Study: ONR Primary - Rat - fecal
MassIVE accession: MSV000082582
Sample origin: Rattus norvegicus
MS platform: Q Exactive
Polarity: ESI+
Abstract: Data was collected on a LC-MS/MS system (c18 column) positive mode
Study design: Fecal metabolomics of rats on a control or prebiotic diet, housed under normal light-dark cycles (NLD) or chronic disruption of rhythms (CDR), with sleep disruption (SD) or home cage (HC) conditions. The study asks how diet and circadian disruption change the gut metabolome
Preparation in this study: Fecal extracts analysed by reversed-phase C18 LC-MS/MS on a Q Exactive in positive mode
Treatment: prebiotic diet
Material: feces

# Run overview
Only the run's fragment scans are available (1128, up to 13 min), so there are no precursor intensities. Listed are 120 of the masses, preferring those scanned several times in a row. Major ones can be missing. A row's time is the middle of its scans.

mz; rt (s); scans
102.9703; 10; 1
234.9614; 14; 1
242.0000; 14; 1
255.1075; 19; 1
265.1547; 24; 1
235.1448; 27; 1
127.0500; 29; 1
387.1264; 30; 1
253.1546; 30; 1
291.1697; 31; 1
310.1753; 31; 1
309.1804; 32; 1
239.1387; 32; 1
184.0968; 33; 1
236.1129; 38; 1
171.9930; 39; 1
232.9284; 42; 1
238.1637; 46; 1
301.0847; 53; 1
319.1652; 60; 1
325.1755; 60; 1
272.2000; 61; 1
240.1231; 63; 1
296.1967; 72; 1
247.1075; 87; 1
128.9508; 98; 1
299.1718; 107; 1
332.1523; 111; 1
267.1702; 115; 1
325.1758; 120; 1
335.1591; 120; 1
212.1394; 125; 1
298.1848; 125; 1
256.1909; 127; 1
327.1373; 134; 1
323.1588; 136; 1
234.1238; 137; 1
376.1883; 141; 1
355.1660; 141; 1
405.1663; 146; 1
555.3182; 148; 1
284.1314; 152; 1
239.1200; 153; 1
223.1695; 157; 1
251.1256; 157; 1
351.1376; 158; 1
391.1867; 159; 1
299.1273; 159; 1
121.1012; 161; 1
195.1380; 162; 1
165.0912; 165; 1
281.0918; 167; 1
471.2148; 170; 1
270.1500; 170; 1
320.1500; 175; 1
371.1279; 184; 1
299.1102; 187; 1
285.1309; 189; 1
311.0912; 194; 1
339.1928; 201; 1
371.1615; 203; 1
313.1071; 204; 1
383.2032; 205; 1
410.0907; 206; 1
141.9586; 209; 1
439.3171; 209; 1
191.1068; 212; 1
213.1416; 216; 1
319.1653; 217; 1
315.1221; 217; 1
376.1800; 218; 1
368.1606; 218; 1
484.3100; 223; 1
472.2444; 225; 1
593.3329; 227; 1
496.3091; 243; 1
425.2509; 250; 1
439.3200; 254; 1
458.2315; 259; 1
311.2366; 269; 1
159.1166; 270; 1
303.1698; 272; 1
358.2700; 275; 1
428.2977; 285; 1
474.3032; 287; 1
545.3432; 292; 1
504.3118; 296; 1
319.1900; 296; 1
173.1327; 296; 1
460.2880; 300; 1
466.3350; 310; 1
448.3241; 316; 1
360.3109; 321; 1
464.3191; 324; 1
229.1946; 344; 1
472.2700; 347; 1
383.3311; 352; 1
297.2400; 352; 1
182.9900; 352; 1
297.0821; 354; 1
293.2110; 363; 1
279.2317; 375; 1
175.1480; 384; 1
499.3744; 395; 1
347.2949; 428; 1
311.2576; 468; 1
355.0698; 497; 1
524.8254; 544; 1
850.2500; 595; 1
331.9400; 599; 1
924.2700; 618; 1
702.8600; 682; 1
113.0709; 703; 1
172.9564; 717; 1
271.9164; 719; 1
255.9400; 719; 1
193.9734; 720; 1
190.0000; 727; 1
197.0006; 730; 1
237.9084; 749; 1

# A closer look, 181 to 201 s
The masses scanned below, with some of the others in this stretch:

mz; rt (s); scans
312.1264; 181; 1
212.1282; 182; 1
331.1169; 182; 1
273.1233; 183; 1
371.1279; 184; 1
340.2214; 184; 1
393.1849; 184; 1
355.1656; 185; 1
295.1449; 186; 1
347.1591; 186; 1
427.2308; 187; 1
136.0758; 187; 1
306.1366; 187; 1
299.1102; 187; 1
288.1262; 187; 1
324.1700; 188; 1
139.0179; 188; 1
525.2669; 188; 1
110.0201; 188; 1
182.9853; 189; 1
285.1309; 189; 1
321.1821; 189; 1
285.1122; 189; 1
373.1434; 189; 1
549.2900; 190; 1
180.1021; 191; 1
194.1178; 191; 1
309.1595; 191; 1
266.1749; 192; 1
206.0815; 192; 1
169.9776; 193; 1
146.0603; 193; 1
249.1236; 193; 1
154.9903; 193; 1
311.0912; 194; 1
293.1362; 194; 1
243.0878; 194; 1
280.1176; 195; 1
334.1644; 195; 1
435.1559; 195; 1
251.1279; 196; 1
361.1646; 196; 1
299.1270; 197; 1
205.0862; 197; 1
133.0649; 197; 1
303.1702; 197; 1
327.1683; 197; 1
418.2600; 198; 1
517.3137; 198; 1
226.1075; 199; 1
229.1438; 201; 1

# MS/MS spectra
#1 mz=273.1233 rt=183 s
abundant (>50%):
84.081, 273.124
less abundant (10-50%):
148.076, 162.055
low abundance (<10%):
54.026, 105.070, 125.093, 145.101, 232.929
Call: Composition C15H17N2O3+; not identified further. (p = 0.97).
Ranked candidates for C15H16N2O3 [M+H]+:
  N-(2-oxochromen-6-yl)piperidine-2-carboxamide, O=C(Nc1ccc2oc(=O)ccc2c1)C1CCCCN1 (0.10)
  something else (0.90)
Peak assignments:
  m/z 84.081 C5H10N+ (loss of C10H7NO3)
  m/z 148.076 C9H10NO+ (loss of C6H7NO2)
  m/z 162.055 C9H8NO2+ (loss of C6H9NO)
  m/z 273.124 C15H17N2O3+ precursor

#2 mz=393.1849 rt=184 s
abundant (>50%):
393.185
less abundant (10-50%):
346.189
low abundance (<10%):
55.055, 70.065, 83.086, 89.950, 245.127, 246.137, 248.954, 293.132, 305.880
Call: Low-mass fragments fit 83.086 C6H11+, 70.065 C4H8N+, 55.055 C4H7+. Formula candidates: C20H29N2O4S+, score 0.13.

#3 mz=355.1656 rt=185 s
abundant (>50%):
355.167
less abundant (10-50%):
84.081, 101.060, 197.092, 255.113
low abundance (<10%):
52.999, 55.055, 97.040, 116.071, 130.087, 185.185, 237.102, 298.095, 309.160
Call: Ion C20H23N2O4+, likely [M+H]+ of C20H22N2O4; structure open. (p = 0.73).
Ranked candidates for C20H22N2O4 [M+H]+:
  CN(CCCCC(=O)O)c1ccc(C=Cc2ccc([N+](=O)[O-])cc2)cc1 (0.29)
  CCCc1ccc(-c2cc3cn(C4CCC(CO)O4)c(=O)nc3o2)cc1 (0.07)
  something else (0.64)
Peak assignments:
  m/z 55.055 C4H7+
  m/z 84.081 C5H10N+
  m/z 97.040 C4H5N2O+
  m/z 101.060 C5H9O2+
  m/z 116.071 C5H10NO2+
  m/z 130.087 C6H12NO2+
  m/z 197.092 C9H13N2O3+ (loss of C11H10O)
  m/z 237.102 C15H13N2O+ (loss of C5H10O3)
  m/z 255.113 C15H15N2O2+ (loss of C5H8O2)
  m/z 298.095 C16H14N2O4+•
  m/z 309.160 C19H21N2O2+ (loss of CH2O2)
  m/z 355.167 C20H23N2O4+ precursor

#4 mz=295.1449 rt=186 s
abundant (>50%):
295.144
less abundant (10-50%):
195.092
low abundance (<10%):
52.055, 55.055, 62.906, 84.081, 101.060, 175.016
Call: Tentatively 5-(2-phenylbenzimidazol-1-yl)pentanoic acid, O=C(O)CCCCn1c(-c2ccccc2)nc2ccccc21 (C18H18N2O2, [M+H]+). (p = 0.59).
Ranked candidates for C18H18N2O2 [M+H]+:
  5-(2-phenylbenzimidazol-1-yl)pentanoic acid, O=C(O)CCCCn1c(-c2ccccc2)nc2ccccc21 (0.59)
  5-(acridin-9-ylamino)pentanoic acid, O=C(O)CCCCNc1c2ccccc2nc2ccccc12 (0.03)
  something else (0.38)
Peak assignments:
  m/z 55.055 C4H7+
  m/z 84.081 C5H10N+
  m/z 101.060 C5H9O2+ (loss of C13H10N2)
  m/z 195.092 C13H11N2+ (loss of C5H8O2)
  m/z 295.144 C18H19N2O2+ precursor

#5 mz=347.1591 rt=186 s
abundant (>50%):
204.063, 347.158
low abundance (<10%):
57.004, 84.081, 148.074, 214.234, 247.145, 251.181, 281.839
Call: Best ion formula, uncertain: C16H24N2NaO5+. (p = 0.61).
Peak assignments:
  m/z 84.081 C5H10N+
  m/z 148.074 C7H11NNaO+ (loss of C9H13NO4)
  m/z 204.063 C9H11NNaO3+ (loss of C7H13NO2)
  m/z 247.145 C14H19N2O2+ (loss of C2H5NaO3)
  m/z 347.158 C16H24N2NaO5+ precursor

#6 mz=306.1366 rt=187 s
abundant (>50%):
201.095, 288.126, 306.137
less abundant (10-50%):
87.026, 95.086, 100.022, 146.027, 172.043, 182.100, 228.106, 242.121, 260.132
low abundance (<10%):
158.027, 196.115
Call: Ion C13H24NO5S+, likely [M+H]+ of C13H23NO5S; structure open. (p = 0.98). Class: Carboxylic acids and derivatives.
Peak assignments:
  m/z 87.026 C4H7S+
  m/z 95.086 C7H11+
  m/z 100.022 C4H6NS+
  m/z 146.027 C5H8NO2S+ (loss of C8H16O3)
  m/z 158.027 C6H8NO2S+ (loss of C7H16O3)
  m/z 172.043 C7H10NO2S+ (loss of C6H14O3)
  m/z 182.100 C10H16NS+ (loss of C3H8O5)
  m/z 196.115 C11H18NS+ (loss of C2H6O5)
  m/z 201.095 C10H17O2S+ (loss of C3H7NO3)
  m/z 228.106 C11H18NO2S+ (loss of C2H6O3)
  m/z 242.121 C12H20NO2S+ (loss of CH2O2 + H2O)
  m/z 260.132 C12H22NO3S+ (loss of CH2O2)
  m/z 288.126 C13H22NO4S+ (loss of H2O)
  m/z 306.137 C13H24NO5S+ precursor

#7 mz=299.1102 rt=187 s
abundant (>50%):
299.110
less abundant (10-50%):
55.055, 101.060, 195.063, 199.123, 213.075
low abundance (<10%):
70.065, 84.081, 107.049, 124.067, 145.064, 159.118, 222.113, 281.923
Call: Low-mass fragments fit 84.081 C5H10N+, 70.065 C4H8N+, 55.055 C4H7+. Possible markers: 84.081 (lysine or pipecolate immonium), 70.065 (proline immonium).

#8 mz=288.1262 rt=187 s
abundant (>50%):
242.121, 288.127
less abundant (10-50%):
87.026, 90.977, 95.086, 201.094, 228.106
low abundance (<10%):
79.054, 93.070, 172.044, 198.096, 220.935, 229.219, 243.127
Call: Elutes with scan 6, and the two masses fit one molecule, C13H23NO5S, as [M+H]+ there and [M+H-H2O]+ here. That would make the ion C13H22NO4S+.
Peak assignments:
  m/z 79.054 C6H7+
  m/z 87.026 C4H7S+
  m/z 93.070 C7H9+ (loss of C6H13NO4S)
  m/z 95.086 C7H11+ (loss of C6H11NO4S)
  m/z 198.096 C10H16NOS+ (loss of C3H6O3)
  m/z 201.094 C10H17O2S+ (loss of C3H5NO2)
  m/z 228.106 C11H18NO2S+ (loss of C2H4O2)
  m/z 242.121 C12H20NO2S+ (loss of CH2O2)
  m/z 288.127 C13H22NO4S+ precursor

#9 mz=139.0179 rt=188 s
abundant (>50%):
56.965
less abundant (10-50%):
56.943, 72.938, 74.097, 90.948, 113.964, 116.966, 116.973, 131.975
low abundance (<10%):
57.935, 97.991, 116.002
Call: Reads as inorganic or metal-containing ion. (p = 0.80)

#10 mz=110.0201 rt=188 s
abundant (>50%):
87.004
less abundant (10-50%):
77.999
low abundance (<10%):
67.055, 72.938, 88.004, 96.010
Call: Reads as inorganic or metal-containing ion. This scan alone may not settle the call. (p = 0.90)

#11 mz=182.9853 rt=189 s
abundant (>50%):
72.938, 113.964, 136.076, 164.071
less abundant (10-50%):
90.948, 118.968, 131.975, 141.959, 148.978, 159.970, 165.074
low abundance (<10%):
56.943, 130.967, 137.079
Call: Probably not a sample metabolite as such: iron adduct ion, FeC5H7N2O2+. This scan alone may not settle the call. (p = 0.92)

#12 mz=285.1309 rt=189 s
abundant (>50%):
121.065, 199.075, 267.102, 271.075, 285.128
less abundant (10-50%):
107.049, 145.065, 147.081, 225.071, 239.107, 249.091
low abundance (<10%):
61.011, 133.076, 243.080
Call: Low-mass fragments fit 133.076 C8H9N2+, 121.065 C8H9O+, 107.049 C7H7O+.

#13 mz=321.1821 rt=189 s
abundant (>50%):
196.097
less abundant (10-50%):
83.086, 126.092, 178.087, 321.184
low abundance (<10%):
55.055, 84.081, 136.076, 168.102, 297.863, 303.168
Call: Best ion formula, uncertain: C17H25N2O4+. (p = 0.81).
Peak assignments:
  m/z 83.086 C6H11+
  m/z 126.092 C7H12NO+ (loss of C10H13NO3)
  m/z 136.076 C8H10NO+ (loss of C9H15NO3)
  m/z 178.087 C10H12NO2+ (loss of C7H13NO2)
  m/z 196.097 C10H14NO3+ (loss of C7H11NO)
  m/z 321.184 C17H25N2O4+ precursor

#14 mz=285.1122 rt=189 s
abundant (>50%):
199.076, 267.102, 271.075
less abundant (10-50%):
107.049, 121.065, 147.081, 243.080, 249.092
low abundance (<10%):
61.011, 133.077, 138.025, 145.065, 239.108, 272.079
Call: Ion C17H17O4+, likely [M+H]+ of C17H16O4; structure open. (p = 0.76).
Peak assignments:
  m/z 107.049 C7H7O+ (loss of C10H10O3)
  m/z 121.065 C8H9O+ (loss of C9H8O3)
  m/z 145.065 C10H9O+ (loss of C7H8O3)
  m/z 147.081 C10H11O+ (loss of C7H6O3)
  m/z 199.076 C13H11O2+ (loss of C4H6O2)
  m/z 239.108 C16H15O2+ (loss of CH2O2)
  m/z 249.092 C17H13O2+ (loss of 2 H2O)
  m/z 267.102 C17H15O3+ (loss of H2O)

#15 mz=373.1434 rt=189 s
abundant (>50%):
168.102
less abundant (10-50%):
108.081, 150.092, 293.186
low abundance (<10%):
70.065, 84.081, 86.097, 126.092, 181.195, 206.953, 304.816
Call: Neutral losses: SO3 to 293.186. Low-mass fragments fit 150.092 C9H12NO+, 126.092 C7H12NO+, 108.081 C7H10N+, 86.097 C5H12N+, 84.081 C5H10N+, 70.065 C4H8N+. Formula candidates: C16H25N2O6S+, score 0.14.

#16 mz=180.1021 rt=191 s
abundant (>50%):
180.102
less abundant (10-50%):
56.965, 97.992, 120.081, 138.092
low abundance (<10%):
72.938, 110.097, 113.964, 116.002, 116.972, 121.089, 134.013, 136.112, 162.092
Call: Composition C10H14NO2+; not identified further.

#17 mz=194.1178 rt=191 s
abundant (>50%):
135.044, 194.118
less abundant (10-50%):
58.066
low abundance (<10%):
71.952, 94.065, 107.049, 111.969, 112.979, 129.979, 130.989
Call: Ion C11H16NO2+, likely [M]+ of C11H16NO2; structure open. (p = 0.81).
Ranked candidates for C11H16NO2 [M]+:
  (4-carboxyphenyl)methyl-trimethylazanium, C[N+](C)(C)Cc1ccc(C(=O)O)cc1 (0.48)
  (3-carboxyphenyl)methyl-trimethylazanium, C[N+](C)(C)Cc1cccc(C(=O)O)c1 (0.03)
  something else (0.49)
Peak assignments:
  m/z 58.066 C3H8N+ (loss of C8H8O2)
  m/z 107.049 C7H7O+ (loss of C4H9NO)
  m/z 135.044 C8H7O2+ (loss of C3H9N)
  m/z 194.118 C11H16NO2+ precursor

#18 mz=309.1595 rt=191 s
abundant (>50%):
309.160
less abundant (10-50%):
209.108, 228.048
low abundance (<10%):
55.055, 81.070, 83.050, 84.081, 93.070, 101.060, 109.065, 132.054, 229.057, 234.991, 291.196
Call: Best ion formula, uncertain: C19H21N2O2+. This spectrum alone may not be enough to confirm it. (p = 0.55).
Peak assignments:
  m/z 55.055 C4H7+
  m/z 81.070 C6H9+
  m/z 83.050 C5H7O+
  m/z 84.081 C5H10N+
  m/z 93.070 C7H9+
  m/z 101.060 C5H9O2+
  m/z 109.065 C7H9O+
  m/z 209.108 C14H13N2+ (loss of C5H8O2)
  m/z 309.160 C19H21N2O2+ precursor

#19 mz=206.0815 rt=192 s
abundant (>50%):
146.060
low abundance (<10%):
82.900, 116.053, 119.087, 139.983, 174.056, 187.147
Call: Ion C11H12NO3+, likely [M+H]+ of C11H11NO3; structure open. (p = 0.81).
Peak assignments:
  m/z 146.060 C9H8NO+ (loss of C2H4O2)
  m/z 174.056 C10H8NO2+ (loss of CH4O)

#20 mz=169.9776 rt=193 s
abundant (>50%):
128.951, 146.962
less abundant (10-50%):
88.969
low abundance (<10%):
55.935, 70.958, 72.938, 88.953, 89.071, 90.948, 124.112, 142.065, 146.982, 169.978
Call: Reads as inorganic or metal-containing ion. (p = 0.80)

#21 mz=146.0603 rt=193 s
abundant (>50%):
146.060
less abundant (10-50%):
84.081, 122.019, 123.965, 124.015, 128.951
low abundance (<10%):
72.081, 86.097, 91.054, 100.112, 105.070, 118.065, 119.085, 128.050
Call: Best ion formula, uncertain: C9H8NO+.

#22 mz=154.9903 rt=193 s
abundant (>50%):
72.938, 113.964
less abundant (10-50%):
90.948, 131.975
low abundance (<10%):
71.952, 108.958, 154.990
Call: Reads as inorganic or metal-containing ion. (p = 0.80)

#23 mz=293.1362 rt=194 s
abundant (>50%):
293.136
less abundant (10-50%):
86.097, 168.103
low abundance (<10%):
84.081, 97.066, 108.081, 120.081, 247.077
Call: Low-mass fragments fit 120.081 C8H10N+, 108.081 C7H10N+, 86.097 C5H12N+, 84.081 C5H10N+. Possible markers: 120.081 (phenylalanine immonium), 86.097 (leucine or isoleucine immonium), 84.081 (lysine or pipecolate immonium).

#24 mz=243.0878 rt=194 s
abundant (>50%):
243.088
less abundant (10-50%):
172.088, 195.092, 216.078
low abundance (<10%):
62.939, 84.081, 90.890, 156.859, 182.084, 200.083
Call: Tentatively lumichrome, Cc1cc2nc3[nH]c(=O)[nH]c(=O)c3nc2cc1C (C12H10N4O2, [M+H]+). (p = 0.56). Class: Pteridines and derivatives.
Ranked candidates for C12H10N4O2 [M+H]+:
  lumichrome, Cc1cc2nc3[nH]c(=O)[nH]c(=O)c3nc2cc1C (0.56)
  9,10-dimethylbenzo[g]pteridine-2,4-dione, Cc1cccc2nc3c(=O)[nH]c(=O)nc-3n(C)c12 (0.04)
  3-ethyl-2-methylimidazo[4,5-g]quinoxaline-4,9-dione, CCn1c(C)nc2c1C(=O)c1nccnc1C2=O (0.04)
  7,9-dimethyl-1H-benzo[g]pteridine-2,4-dione, Cc1cc(C)c2nc3[nH]c(=O)[nH]c(=O)c3nc2c1 (0.03)
  something else (0.33)
Peak assignments:
  m/z 172.088 C10H10N3+ (loss of C2HNO2)
  m/z 200.083 C11H10N3O+ (loss of HNCO)
  m/z 216.078 C11H10N3O2+ (loss of HCN)
  m/z 243.088 C12H11N4O2+ precursor

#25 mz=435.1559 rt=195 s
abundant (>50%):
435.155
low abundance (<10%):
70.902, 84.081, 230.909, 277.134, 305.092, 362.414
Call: Ion C19H28N2NaO6S+, likely [M+Na]+ of C19H28N2O6S; structure open. This scan alone may not settle the call. (p = 0.84).
Ranked candidates for C19H28N2O6S [M+Na]+:
  CC(C)(CO)C(O)C(=O)NCCC(=O)NCCSC(=O)C(O)c1ccccc1 (in silico) (0.13)
  CC(C)(CO)C(O)C(=O)NCCC(=O)NCCSC(=O)Cc1ccc(O)cc1 (in silico) (0.04)
  something else (0.83)
Peak assignments:
  m/z 84.081 C5H10N+
  m/z 305.092 C13H18N2NaO3S+ (loss of C6H10O3)
  m/z 435.155 C19H28N2NaO6S+ precursor

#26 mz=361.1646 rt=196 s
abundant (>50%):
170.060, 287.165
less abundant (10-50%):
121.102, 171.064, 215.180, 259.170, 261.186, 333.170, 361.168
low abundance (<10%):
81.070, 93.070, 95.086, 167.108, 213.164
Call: Ion C20H25O6+, likely [M+H]+ of C20H24O6; structure open. This scan alone may not settle the call. (p = 0.72).
Peak assignments:
  m/z 81.070 C6H9+
  m/z 93.070 C7H9+
  m/z 95.086 C7H11+
  m/z 121.102 C9H13+
  m/z 167.108 C10H15O2+ (loss of C10H10O4)
  m/z 213.164 C16H21+ (loss of C4H4O6)
  m/z 215.180 C16H23+ (loss of C4H2O6)
  m/z 259.170 C17H23O2+ (loss of C3H2O4)
  m/z 261.186 C17H25O2+ (loss of C3O4)
  m/z 287.165 C18H23O3+ (loss of C2H2O3)
  m/z 333.170 C19H25O5+ (loss of CO)
  m/z 361.168 C20H25O6+ precursor

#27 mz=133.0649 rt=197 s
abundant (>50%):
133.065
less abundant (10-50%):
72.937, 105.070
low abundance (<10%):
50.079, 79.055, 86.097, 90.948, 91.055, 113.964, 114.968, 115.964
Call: Neutral losses: CO to 105.070, C2H2O to 91.055. Low-mass fragments fit 105.070 C8H9+, 91.055 C7H7+, 86.097 C5H12N+, 79.055 C6H7+. Possible markers: 91.055 (benzyl or tropylium), 86.097 (leucine or isoleucine immonium).

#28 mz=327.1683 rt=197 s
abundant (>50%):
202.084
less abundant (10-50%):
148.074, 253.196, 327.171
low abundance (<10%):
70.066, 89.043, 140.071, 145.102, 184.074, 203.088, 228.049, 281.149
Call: Best ion formula, uncertain: C17H24N2NaO3+. (p = 0.69).
Peak assignments:
  m/z 148.074 C7H11NNaO+ (loss of C10H13NO2)
  m/z 202.084 C10H13NNaO2+ (loss of C7H11NO)
  m/z 327.171 C17H24N2NaO3+ precursor

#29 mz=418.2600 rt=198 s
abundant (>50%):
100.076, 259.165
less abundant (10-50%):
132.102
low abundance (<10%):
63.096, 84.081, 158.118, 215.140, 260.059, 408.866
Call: Low-mass fragments fit 158.118 C8H16NO2+, 100.076 C5H10NO+, 84.081 C5H10N+.

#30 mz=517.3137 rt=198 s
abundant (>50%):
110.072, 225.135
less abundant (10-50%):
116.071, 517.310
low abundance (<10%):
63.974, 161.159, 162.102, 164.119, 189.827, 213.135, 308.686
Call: Best ion formula, uncertain: C28H46NaO7+. This scan alone may not settle the call.

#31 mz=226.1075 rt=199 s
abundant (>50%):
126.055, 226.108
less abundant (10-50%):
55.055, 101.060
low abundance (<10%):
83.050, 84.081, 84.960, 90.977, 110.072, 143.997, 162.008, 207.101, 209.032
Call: Best ion formula, uncertain: C11H16NO4+. (p = 0.63).
Ranked candidates for C11H15NO4 [M+H]+:
  5-(3-hydroxy-2-methyl-4-oxo-1-pyridinyl)pentanoic acid, Cc1c(O)c(=O)ccn1CCCCC(=O)O (0.35)
  something else (0.65)
Peak assignments:
  m/z 55.055 C4H7+ (loss of C7H9NO4)
  m/z 83.050 C5H7O+ (loss of C6H9NO3)
  m/z 84.081 C5H10N+ (loss of C6H6O4)
  m/z 101.060 C5H9O2+ (loss of C6H7NO2)
  m/z 126.055 C6H8NO2+ (loss of C5H8O2)
  m/z 226.108 C11H16NO4+ precursor

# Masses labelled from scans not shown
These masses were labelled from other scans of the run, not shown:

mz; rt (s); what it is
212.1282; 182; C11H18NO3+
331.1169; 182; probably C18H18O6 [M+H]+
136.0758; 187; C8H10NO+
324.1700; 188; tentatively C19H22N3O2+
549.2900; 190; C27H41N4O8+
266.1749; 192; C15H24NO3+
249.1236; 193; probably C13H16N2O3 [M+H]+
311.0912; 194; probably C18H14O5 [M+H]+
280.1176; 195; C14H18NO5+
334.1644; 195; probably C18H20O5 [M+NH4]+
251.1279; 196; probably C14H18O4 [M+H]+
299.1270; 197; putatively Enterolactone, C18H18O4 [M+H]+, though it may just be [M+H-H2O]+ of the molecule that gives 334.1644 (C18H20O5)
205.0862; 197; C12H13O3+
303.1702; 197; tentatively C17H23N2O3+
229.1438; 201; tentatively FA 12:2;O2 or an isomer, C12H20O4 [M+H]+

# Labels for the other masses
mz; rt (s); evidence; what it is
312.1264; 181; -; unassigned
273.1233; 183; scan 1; C15H17N2O3+
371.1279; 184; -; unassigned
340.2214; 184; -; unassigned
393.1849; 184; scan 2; unassigned
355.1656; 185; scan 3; probably C20H22N2O4 [M+H]+
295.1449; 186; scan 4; tentatively 5-(2-phenylbenzimidazol-1-yl)pentanoic acid, C18H18N2O2 [M+H]+
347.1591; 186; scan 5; tentatively C16H24N2NaO5+
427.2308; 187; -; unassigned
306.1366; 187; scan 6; probably C13H23NO5S [M+H]+
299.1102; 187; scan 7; unassigned
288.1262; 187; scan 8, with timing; probably [M+H-H2O]+ of the molecule that gives 306.1366 (C13H23NO5S)
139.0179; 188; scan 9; probably an inorganic or metal-containing ion
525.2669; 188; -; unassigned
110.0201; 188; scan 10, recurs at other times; probably an inorganic or metal-containing ion (perhaps background, or a peak's tail)
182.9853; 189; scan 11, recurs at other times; probably an iron adduct ion (perhaps background, or a peak's tail)
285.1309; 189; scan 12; unassigned
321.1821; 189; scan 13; tentatively C17H25N2O4+
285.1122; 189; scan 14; probably C17H16O4 [M+H]+
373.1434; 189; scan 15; unassigned
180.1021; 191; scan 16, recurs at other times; probably C10H14NO2+ (perhaps background, or a peak's tail)
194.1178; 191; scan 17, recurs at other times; probably C11H16NO2 [M]+ (perhaps background, or a peak's tail)
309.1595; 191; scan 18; tentatively C19H21N2O2+
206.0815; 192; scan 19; probably C11H11NO3 [M+H]+
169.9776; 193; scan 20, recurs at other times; probably an inorganic or metal-containing ion (perhaps background, or a peak's tail)
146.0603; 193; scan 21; tentatively C9H8NO+
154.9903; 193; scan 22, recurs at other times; probably an inorganic or metal-containing ion (perhaps background, or a peak's tail)
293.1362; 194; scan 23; unassigned
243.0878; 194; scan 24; tentatively lumichrome, C12H10N4O2 [M+H]+
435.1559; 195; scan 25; probably C19H28N2O6S [M+Na]+
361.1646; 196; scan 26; probably C20H24O6 [M+H]+
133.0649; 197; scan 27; unassigned
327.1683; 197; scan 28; tentatively C17H24N2NaO3+
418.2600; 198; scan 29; unassigned
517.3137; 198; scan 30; tentatively C28H46NaO7+
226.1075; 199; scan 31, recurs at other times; tentatively C11H16NO4+ (perhaps background, or a peak's tail)

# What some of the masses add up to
- At 187 s, 2 masses probably come from one molecule, C13H23NO5S: 306.1366 [M+H]+ and 288.1262 [M+H-H2O]+.